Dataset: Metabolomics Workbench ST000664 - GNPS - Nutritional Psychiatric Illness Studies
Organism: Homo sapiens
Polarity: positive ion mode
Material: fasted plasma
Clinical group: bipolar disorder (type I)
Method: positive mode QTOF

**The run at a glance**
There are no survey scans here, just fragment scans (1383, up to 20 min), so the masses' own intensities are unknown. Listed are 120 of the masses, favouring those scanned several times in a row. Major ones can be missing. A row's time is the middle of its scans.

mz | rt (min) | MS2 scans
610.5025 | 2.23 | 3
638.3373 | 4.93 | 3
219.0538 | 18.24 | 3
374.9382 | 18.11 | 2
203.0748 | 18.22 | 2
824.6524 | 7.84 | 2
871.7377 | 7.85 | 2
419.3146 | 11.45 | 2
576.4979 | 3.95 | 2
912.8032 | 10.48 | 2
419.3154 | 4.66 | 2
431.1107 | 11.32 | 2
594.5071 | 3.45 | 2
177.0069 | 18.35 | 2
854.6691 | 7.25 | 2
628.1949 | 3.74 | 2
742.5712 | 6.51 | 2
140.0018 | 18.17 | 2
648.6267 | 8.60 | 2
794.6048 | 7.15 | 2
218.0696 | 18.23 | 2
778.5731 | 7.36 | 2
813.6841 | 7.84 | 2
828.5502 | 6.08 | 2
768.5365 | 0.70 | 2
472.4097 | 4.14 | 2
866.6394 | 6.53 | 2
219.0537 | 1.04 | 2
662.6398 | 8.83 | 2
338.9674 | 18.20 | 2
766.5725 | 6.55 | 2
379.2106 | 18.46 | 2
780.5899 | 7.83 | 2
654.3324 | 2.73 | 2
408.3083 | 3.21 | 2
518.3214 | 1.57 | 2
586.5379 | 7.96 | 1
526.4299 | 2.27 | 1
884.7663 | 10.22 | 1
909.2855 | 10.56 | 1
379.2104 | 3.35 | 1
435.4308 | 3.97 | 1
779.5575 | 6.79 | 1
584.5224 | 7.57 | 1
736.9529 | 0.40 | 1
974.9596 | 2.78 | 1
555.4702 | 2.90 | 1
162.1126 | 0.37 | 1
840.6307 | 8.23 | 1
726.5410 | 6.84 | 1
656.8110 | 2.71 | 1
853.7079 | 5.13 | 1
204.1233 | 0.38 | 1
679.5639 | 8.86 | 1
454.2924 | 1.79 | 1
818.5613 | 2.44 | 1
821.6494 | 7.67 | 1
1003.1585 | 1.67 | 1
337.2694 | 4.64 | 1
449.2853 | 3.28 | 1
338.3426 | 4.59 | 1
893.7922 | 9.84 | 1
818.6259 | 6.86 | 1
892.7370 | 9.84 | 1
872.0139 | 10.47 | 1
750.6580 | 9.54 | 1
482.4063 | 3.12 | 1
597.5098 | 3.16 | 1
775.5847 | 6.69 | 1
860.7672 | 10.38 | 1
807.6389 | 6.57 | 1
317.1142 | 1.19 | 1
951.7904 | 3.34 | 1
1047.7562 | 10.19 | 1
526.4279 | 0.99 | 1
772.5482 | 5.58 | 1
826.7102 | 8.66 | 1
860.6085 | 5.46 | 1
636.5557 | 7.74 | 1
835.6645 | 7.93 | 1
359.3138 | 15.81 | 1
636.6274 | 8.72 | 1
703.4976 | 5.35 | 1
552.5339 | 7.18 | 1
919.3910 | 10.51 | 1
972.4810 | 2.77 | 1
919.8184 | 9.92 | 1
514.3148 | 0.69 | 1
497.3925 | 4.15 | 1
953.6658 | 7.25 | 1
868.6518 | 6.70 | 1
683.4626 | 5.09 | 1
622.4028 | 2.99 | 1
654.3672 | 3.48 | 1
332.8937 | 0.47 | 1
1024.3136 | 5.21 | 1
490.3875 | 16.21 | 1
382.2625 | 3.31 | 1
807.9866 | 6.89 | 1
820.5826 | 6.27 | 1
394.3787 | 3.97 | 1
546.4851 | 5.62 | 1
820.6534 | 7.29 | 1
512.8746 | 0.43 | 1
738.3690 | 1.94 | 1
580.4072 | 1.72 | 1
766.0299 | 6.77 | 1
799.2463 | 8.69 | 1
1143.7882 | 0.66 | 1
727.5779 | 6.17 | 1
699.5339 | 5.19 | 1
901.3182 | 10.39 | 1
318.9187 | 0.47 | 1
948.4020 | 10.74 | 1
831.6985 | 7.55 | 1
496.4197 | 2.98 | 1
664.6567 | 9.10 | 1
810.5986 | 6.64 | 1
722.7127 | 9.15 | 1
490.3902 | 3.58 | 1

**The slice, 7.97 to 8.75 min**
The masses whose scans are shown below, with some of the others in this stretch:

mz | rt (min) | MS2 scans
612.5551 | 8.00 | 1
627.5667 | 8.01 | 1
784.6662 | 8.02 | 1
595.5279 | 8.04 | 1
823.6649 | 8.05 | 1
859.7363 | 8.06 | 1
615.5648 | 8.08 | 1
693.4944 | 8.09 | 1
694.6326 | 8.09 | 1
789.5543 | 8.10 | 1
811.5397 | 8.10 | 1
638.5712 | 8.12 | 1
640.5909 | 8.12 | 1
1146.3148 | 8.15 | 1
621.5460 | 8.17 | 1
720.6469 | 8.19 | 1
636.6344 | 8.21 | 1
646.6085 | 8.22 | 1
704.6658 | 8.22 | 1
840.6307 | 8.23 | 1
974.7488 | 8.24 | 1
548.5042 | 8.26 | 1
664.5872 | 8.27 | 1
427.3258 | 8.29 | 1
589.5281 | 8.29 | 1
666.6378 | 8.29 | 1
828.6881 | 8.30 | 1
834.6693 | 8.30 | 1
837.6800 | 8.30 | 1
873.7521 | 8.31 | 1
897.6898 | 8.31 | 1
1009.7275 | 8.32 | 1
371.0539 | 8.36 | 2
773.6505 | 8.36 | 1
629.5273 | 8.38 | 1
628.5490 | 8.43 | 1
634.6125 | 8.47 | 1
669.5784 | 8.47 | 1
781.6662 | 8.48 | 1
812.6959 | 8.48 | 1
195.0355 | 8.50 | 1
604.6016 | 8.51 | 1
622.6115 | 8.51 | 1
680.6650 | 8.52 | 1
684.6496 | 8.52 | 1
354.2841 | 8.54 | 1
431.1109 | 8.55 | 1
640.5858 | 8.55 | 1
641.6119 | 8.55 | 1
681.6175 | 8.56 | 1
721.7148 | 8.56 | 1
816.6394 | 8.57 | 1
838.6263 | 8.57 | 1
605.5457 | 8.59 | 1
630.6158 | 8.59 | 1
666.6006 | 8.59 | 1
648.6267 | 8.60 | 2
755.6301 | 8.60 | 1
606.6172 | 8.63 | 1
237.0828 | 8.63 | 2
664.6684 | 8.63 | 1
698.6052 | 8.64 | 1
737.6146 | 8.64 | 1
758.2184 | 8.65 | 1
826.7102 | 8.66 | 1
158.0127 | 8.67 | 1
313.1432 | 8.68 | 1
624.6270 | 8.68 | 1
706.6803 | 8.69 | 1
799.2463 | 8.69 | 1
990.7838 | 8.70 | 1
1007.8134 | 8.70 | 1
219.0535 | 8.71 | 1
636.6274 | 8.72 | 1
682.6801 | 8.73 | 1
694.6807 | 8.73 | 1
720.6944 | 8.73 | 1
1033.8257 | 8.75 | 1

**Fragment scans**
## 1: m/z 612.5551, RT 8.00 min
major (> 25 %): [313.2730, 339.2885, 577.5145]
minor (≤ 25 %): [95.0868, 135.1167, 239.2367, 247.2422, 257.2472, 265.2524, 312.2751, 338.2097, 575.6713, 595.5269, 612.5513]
diacylglycerol; DG 16:0_18:1; C37H70O5; [M+NH4]+. Chain lengths come from the fragments; sn-positions and double-bond positions are open.
Fragment ions: 313.2730 C19H37O3+; 339.2885 C21H39O3+; 595.5269 C37H71O5+ loss of NH3; 612.5513 C37H74NO5+ precursor

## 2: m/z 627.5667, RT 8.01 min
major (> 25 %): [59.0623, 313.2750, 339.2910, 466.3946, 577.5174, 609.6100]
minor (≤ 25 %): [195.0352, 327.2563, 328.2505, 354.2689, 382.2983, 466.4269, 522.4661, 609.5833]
Ion formula probably C37H75N2O5+. Another ion of the same compound would help confirm this.

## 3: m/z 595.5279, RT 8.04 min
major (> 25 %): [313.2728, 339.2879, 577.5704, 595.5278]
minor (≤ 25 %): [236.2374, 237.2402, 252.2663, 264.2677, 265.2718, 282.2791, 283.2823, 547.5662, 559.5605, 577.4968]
Appears at about the same time as scan 1, and the two masses fit one molecule, C37H70O5, as [M+NH4]+ there and [M+H]+ here. That would make the ion C37H71O5+.

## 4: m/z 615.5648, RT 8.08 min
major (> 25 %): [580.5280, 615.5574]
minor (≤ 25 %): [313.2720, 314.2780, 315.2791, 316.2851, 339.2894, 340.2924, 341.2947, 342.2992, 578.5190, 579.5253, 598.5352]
Losses from the precursor: H2O + NH3 to 580.5280. Formula candidates: C36H75N2O5+ 0.82. If C36H75N2O5+: fragments: 580.5280 C36H70NO4+, 315.2791 C21H35N2+, 313.2720 C19H37O3+.

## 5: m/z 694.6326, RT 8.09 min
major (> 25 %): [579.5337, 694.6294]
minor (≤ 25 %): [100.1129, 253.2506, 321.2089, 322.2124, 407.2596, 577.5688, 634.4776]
Ion formula probably C43H84NO5+. (p = 0.70).
Fragment ions: 100.1129 C6H14N+; 579.5337 C37H71O4+; 694.6294 C43H84NO5+ precursor

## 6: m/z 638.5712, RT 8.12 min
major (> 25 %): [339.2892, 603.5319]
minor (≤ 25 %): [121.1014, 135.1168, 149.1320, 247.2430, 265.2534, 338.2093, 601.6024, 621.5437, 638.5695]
diacylglycerol; DG 18:1_18:1; C39H72O5; [M+NH4]+.
Fragment ions: 265.2534 C18H33O+; 339.2892 C21H39O3+; 603.5319 C39H71O4+ loss of H2O + NH3; 621.5437 C39H73O5+ loss of NH3; 638.5695 C39H76NO5+ precursor

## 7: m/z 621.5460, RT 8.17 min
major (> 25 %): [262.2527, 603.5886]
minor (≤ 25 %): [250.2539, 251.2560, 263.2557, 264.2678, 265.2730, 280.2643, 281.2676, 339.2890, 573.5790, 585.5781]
Appears at about the same time as scan 6, and the two masses fit one molecule, C39H72O5, as [M+NH4]+ there and [M+H]+ here. That would make the ion C39H73O5+.

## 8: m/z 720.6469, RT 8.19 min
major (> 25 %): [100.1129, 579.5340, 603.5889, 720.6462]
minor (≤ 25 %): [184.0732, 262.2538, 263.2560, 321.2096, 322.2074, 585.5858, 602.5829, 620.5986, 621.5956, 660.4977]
Ion formula probably C45H86NO5+. (p = 0.78).
Fragment ions: 100.1129 C6H14N+; 262.2538 C18H32N+; 579.5340 C37H71O4+; 602.5829 C40H76NO2+; 603.5889 C44H75+; 620.5986 C40H78NO3+; 621.5956 C44H77O+; 720.6462 C45H86NO5+ precursor
Candidates for C45H85NO5 [M+H]+, with the chance of each: 0.25 CCCCCCCCC=CCCCCCCCC(=O)OCC(COCCN(CC)CC)OC(=O)CCCCCCCC=CCCCCCCCC; 0.75 something else

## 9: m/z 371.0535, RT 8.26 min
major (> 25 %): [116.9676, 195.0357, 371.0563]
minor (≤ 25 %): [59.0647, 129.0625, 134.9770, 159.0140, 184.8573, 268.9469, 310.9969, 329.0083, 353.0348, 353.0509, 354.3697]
Likely metal adduct ion. (p = 0.78)

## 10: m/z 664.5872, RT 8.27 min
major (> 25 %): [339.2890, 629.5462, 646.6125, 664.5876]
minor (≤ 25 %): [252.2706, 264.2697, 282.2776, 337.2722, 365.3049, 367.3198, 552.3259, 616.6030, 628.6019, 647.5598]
[M+NH4]+ of DG 38:3, C41H74O5 (rule-based lipid annotation). Sum composition; the individual chains are not resolved.
Fragment ions: 264.2697 C18H34N+; 337.2722 C21H37O3+; 339.2890 C21H39O3+; 365.3049 C23H41O3+; 367.3198 C23H43O3+; 629.5462 C41H73O4+ loss of H2O + NH3; 647.5598 C41H75O5+ loss of NH3; 664.5876 C41H78NO5+ precursor

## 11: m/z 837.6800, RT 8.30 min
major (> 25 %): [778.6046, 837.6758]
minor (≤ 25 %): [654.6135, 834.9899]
Likely the lipid SM 42:1;O2 (C47H95N2O6P, [M+Na]+). (p = 0.84).
Fragment ions: 778.6046 C44H86NNaO6P+ loss of C3H9N; 837.6758 C47H95N2NaO6P+ precursor

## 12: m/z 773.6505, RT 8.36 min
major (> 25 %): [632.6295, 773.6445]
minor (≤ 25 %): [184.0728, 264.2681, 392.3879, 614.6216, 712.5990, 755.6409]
Losses from the precursor: H2O to 755.6409, C2H8NO4P to 632.6295.

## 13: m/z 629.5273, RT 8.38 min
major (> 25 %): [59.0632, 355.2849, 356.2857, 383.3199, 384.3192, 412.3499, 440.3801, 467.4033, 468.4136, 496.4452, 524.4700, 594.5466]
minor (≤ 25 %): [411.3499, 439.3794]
Ion formula probably C39H74KO3+. Another ion of the same compound would help confirm this.

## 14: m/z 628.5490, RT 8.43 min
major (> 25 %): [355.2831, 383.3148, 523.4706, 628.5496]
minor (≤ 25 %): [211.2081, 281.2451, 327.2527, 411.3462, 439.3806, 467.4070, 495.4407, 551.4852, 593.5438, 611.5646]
Lipid: TG 34:0 (C37H70O6, [M+NH4]+).
Fragment ions: 327.2527 C19H35O4+; 355.2831 C21H39O4+; 383.3148 C23H43O4+; 411.3462 C25H47O4+; 439.3806 C27H51O4+; 467.4070 C29H55O4+; 495.4407 C31H59O4+; 523.4706 C33H63O4+; 628.5496 C37H74NO6+ precursor

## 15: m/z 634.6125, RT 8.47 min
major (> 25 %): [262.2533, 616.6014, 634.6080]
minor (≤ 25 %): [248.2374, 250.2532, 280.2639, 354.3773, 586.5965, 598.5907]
Likely formula C41H79NO3 ([M+H]+, ion C41H80NO3+). (p = 0.99).
Fragment ions: 262.2533 C18H32N+; 280.2639 C18H34NO+; 598.5907 C41H76NO+ loss of 2 H2O; 616.6014 C41H78NO2+ loss of H2O; 634.6080 C41H80NO3+ precursor

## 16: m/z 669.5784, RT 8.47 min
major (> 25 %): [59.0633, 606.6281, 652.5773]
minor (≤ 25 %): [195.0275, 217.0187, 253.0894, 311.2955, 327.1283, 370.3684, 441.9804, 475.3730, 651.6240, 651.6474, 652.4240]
Ion formula probably C39H77N2O6+. Another ion of the same compound would help confirm this.

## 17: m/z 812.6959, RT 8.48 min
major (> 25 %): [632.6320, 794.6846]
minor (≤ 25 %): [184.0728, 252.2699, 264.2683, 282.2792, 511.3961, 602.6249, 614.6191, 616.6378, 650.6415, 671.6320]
Likely formula C48H93NO8 ([M+H]+, ion C48H94NO8+). (p = 1.00).
Fragment ions: 264.2683 C18H34N+; 614.6191 C42H80NO+; 632.6320 C42H82NO2+; 650.6415 C42H84NO3+; 794.6846 C48H92NO7+ loss of H2O

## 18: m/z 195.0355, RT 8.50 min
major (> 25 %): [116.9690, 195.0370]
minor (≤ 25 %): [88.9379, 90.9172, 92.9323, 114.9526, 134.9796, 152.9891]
Likely inorganic or metal-containing ion. (p = 0.80)

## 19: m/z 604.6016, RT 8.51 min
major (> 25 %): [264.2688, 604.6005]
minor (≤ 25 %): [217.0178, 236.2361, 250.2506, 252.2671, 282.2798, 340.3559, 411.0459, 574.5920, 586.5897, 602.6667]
The ion is C40H78NO2+. (p = 1.00).
Fragment ions: 252.2671 C17H34N+; 264.2688 C18H34N+; 282.2798 C18H36NO+; 574.5920 C39H76NO+ loss of CH2O; 586.5897 C40H76NO+ loss of H2O; 604.6005 C40H78NO2+ precursor

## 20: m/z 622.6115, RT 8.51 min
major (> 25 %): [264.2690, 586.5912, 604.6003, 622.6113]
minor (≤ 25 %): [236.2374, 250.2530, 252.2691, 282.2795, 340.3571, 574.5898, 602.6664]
Fragments are those of a ceramide. Mass fits Cer 18:1;O2/22:0, C40H79NO3, as [M+H]+. Double-bond positions are not determined.
Fragment ions: 252.2691 C17H34N+; 264.2690 C18H34N+; 282.2795 C18H36NO+; 574.5898 C39H76NO+ loss of CH4O2; 586.5912 C40H76NO+ loss of 2 H2O; 604.6003 C40H78NO2+ loss of H2O; 622.6113 C40H80NO3+ precursor

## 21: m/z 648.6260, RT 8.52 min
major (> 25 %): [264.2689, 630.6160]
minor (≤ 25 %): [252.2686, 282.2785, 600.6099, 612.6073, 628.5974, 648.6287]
Level 3: Cer 18:1;O2/24:1 | C42H81NO3 | [M+H]+. Double-bond positions are not determined.
Fragment ions: 252.2686 C17H34N+; 264.2689 C18H34N+; 282.2785 C18H36NO+; 600.6099 C41H78NO+ loss of CH4O2; 612.6073 C42H78NO+ loss of 2 H2O; 630.6160 C42H80NO2+ loss of H2O; 648.6287 C42H82NO3+ precursor

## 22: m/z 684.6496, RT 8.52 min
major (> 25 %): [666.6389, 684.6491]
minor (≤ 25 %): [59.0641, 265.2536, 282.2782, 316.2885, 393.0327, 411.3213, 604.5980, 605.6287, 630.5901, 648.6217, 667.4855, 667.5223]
Likely formula C42H85NO5 ([M+H]+, ion C42H86NO5+). This scan alone may not settle the call. (p = 0.78).
Fragment ions: 265.2536 C18H33O+; 282.2782 C18H36NO+; 630.5901 C42H78O3+•; 666.6389 C42H84NO4+ loss of H2O; 684.6491 C42H86NO5+ precursor

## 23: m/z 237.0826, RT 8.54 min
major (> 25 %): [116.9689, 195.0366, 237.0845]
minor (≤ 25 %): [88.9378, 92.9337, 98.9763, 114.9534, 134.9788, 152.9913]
Likely inorganic or metal-containing ion. (p = 0.93)

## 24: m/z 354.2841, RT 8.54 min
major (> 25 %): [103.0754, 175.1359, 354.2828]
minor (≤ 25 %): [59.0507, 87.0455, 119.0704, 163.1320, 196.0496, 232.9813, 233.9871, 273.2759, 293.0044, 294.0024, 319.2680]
Ion formula probably C17H40NO6+. This scan alone may not settle the call. (p = 0.89).
Fragment ions: 103.0754 C5H11O2+; 119.0704 C5H11O3+; 163.1320 C8H19O3+; 175.1359 C12H17N+•; 354.2828 C17H40NO6+ precursor

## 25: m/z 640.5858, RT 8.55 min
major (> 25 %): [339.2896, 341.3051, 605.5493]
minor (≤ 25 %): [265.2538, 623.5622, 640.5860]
DG 18:0_18:1, C39H74O5, [M+NH4]+; diacylglycerol by its class-specific fragments. Double-bond positions are not determined.
Fragment ions: 339.2896 C21H39O3+; 341.3051 C21H41O3+; 605.5493 C39H73O4+ loss of H2O + NH3; 623.5622 C39H75O5+ loss of NH3; 640.5860 C39H78NO5+ precursor

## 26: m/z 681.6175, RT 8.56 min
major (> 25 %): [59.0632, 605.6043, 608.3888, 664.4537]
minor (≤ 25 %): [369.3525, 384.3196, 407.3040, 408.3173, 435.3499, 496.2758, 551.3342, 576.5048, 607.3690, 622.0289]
Ion formula probably C46H81O3+. Another ion of the same compound would help confirm this.

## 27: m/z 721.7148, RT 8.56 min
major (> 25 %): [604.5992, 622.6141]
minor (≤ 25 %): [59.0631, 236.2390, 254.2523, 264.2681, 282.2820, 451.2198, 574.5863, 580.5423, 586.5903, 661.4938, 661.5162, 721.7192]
Formula candidates: C46H93N2O3+ 0.31.

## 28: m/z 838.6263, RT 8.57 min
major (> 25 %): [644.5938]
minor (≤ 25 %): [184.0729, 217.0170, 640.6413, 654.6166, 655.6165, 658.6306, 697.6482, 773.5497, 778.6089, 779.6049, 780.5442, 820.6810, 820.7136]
Likely the lipid PC 38:1 (C46H90NO8P, [M+Na]+). Another ion of the same compound would help confirm this. (p = 0.84).
Fragment ions: 655.6165 C41H84O3P+

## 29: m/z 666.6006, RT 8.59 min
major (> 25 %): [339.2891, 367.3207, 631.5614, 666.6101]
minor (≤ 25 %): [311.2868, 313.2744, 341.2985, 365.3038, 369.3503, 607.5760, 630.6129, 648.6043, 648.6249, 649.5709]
diacylglycerol; DG 18:1_20:1; C41H76O5; [M+NH4]+.
Fragment ions: 339.2891 C21H39O3+; 367.3207 C23H43O3+; 631.5614 C41H75O4+ loss of H2O + NH3; 666.6101 C41H80NO5+ precursor

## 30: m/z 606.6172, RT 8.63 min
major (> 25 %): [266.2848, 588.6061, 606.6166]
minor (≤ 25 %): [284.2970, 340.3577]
The ion is C40H80NO2+. (p = 1.00). Class: Sphingolipids.
Fragment ions: 266.2848 C18H36N+; 340.3577 C22H46NO+; 588.6061 C40H78NO+ loss of H2O; 606.6166 C40H80NO2+ precursor
Candidates for C40H79NO2 [M+H]+, with the chance of each: 0.43 N-[(E,2S,3R)-3-hydroxyoctadec-4-en-2-yl]docosanamide, CCCCCCCCCCCCCC=CC(O)C(C)NC(=O)CCCCCCCCCCCCCCCCCCCCC; 0.03 CCCCCCCCCCCCCC=CC(O)CCNC(=O)CCCCCCCCCCCCCCCCCCCCC (in silico); 0.03 CCCCCCCCCCCCCC=CCC(CO)NC(=O)CCCCCCCCCCCCCCCCCCCCC (in silico); 0.51 something else

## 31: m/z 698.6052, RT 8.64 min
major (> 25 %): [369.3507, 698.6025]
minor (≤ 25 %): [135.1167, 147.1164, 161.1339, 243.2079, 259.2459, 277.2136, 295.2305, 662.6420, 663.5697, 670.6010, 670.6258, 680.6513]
Likely formula C45H76O4 ([M+NH4]+, ion C45H80NO4+). (p = 0.98). Class: Steroids and steroid derivatives.
Fragment ions: 369.3507 C27H45+; 663.5697 C45H75O3+ loss of H2O + NH3; 698.6025 C45H80NO4+ precursor

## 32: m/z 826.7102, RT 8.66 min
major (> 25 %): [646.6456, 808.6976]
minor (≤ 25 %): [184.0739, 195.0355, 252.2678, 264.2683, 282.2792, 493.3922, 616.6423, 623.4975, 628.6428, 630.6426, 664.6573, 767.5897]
Likely formula C49H95NO8 ([M+H]+, ion C49H96NO8+). (p = 0.99).
Fragment ions: 264.2683 C18H34N+; 628.6428 C43H82NO+; 646.6456 C43H84NO2+; 664.6573 C43H86NO3+; 808.6976 C49H94NO7+ loss of H2O

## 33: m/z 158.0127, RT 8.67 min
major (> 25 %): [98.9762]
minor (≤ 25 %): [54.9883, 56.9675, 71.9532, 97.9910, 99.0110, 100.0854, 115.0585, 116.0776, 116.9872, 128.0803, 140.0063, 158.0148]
Likely inorganic or metal-containing ion. (p = 0.80)

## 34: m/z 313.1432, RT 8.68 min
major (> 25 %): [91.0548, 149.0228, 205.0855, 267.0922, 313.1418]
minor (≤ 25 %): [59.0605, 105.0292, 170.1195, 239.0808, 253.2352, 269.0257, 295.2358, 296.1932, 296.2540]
Low-mass fragments fit 91.0548 C7H7+, 59.0605 C2H7N2+. Often a marker: 91.0548 (benzyl or tropylium); isomers are possible.

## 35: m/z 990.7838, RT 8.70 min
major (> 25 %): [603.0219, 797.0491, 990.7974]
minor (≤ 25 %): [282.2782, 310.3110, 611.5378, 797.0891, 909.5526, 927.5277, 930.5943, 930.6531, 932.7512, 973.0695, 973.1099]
Ion formula probably C59H109NO8P+. Another ion of the same compound would help confirm this.

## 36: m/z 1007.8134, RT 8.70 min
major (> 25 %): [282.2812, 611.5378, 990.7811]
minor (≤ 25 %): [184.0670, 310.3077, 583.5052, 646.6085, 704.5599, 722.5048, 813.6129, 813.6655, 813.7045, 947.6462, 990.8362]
Ion formula probably C59H112N2O8P+.

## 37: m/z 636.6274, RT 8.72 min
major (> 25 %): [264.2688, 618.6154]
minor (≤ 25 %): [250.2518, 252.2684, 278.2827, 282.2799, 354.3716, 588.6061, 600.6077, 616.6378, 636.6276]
The fragments point to ceramide: Cer 18:1;O2/23:0, C41H81NO3, [M+H]+.
Fragment ions: 250.2518 C17H32N+; 252.2684 C17H34N+; 264.2688 C18H34N+; 282.2799 C18H36NO+; 588.6061 C40H78NO+ loss of CH4O2; 600.6077 C41H78NO+ loss of 2 H2O; 618.6154 C41H80NO2+ loss of H2O; 636.6276 C41H82NO3+ precursor

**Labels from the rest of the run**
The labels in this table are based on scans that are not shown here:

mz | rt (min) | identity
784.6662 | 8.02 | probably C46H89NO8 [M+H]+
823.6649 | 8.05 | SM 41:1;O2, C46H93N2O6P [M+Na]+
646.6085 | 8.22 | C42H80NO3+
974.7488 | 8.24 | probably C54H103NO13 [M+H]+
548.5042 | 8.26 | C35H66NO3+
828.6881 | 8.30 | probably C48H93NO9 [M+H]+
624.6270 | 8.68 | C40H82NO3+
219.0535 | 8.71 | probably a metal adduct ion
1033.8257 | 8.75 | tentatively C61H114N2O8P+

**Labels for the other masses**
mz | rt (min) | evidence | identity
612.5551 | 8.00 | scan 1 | DG 16:0_18:1, C37H70O5 [M+NH4]+
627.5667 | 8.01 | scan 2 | tentatively C37H75N2O5+
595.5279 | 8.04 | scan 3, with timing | probably [M+H]+ of the molecule that gives 612.5551 (DG 16:0_18:1)
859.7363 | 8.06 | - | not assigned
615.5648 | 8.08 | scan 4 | not assigned
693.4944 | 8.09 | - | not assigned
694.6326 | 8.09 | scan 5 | tentatively C43H84NO5+
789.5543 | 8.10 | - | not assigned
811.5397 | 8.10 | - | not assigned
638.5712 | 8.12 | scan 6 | DG 18:1_18:1, C39H72O5 [M+NH4]+
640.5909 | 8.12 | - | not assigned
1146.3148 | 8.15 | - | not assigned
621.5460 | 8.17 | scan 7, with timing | probably [M+H]+ of the molecule that gives 638.5712 (DG 18:1_18:1)
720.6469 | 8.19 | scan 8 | tentatively C45H86NO5+
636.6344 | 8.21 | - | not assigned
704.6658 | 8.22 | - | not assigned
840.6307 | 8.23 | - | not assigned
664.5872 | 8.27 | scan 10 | DG 38:3, C41H74O5 [M+NH4]+
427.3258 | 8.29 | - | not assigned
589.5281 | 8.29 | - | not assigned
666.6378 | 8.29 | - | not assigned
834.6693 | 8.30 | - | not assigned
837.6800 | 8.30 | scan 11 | likely SM 42:1;O2, C47H95N2O6P [M+Na]+
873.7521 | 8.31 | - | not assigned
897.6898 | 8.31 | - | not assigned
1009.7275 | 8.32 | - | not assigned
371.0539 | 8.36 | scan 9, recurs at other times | probably a metal adduct ion (perhaps background, or a peak's tail)
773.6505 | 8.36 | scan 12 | not assigned
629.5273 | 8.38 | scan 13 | tentatively C39H74KO3+
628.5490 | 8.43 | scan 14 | TG 34:0, C37H70O6 [M+NH4]+
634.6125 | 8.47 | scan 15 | probably C41H79NO3 [M+H]+
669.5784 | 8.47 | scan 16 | tentatively C39H77N2O6+
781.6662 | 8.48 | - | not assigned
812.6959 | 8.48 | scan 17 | probably C48H93NO8 [M+H]+
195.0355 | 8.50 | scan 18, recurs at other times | probably an inorganic or metal-containing ion (perhaps background, or a peak's tail)
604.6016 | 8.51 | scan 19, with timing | probably [M+H-H2O]+ of the molecule that gives 622.6115 (Cer 18:1;O2/22:0)
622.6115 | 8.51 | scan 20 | Cer 18:1;O2/22:0, C40H79NO3 [M+H]+
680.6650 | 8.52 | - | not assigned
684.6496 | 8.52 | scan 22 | probably C42H85NO5 [M+H]+
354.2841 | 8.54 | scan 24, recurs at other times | tentatively C17H40NO6+ (perhaps background, or a peak's tail)
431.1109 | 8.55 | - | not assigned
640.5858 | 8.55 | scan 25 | DG 18:0_18:1, C39H74O5 [M+NH4]+
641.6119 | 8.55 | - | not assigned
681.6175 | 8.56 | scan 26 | tentatively C46H81O3+
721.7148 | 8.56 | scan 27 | not assigned
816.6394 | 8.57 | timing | probably [M+H]+ of the molecule that gives 838.6263 (likely PC 38:1)
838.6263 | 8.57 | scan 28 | likely PC 38:1, C46H90NO8P [M+Na]+
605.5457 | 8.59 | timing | probably [M+H-H2O]+ of the molecule that gives 640.5858 (DG 18:0_18:1)
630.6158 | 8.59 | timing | probably [M+H-H2O]+ of the molecule that gives 648.6267 (Cer 18:1;O2/24:1)
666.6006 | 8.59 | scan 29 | DG 18:1_20:1, C41H76O5 [M+NH4]+
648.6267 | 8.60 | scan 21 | Cer 18:1;O2/24:1, C42H81NO3 [M+H]+
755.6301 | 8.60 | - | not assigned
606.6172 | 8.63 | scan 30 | C40H80NO2+
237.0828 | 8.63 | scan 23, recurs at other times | probably an inorganic or metal-containing ion (perhaps background, or a peak's tail)
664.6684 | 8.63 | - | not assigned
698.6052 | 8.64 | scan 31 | probably C45H76O4 [M+NH4]+
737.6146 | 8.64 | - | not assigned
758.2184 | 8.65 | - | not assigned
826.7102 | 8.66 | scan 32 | probably C49H95NO8 [M+H]+
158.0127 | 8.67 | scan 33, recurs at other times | probably an inorganic or metal-containing ion (perhaps background, or a peak's tail)
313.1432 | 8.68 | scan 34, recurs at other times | not assigned (perhaps background, or a peak's tail)
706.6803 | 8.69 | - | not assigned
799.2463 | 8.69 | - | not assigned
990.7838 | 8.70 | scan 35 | tentatively C59H109NO8P+
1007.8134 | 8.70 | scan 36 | tentatively C59H112N2O8P+
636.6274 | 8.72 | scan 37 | Cer 18:1;O2/23:0, C41H81NO3 [M+H]+
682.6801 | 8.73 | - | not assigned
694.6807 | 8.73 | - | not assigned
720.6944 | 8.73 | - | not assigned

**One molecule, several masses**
- At 8.00 min, 2 masses probably come from one molecule, DG 16:0_18:1 (C37H70O5): 612.5551 [M+NH4]+ and 595.5279 [M+H]+.
- At 8.12 min, 2 masses probably come from one molecule, DG 18:1_18:1 (C39H72O5): 638.5712 [M+NH4]+ and 621.5460 [M+H]+.
- At 8.51 min, 2 masses probably come from one molecule, Cer 18:1;O2/22:0 (C40H79NO3): 622.6115 [M+H]+ and 604.6016 [M+H-H2O]+.
- At 8.55 min, 2 masses probably come from one molecule, DG 18:0_18:1 (C39H74O5): 640.5858 [M+NH4]+ and 605.5457 [M+H-H2O]+.
- At 8.57 min, 2 masses probably come from one molecule, likely PC 38:1 (C46H90NO8P): 838.6263 [M+Na]+ and 816.6394 [M+H]+.
- At 8.60 min, 2 masses probably come from one molecule, Cer 18:1;O2/24:1 (C42H81NO3): 648.6267 [M+H]+ and 630.6158 [M+H-H2O]+.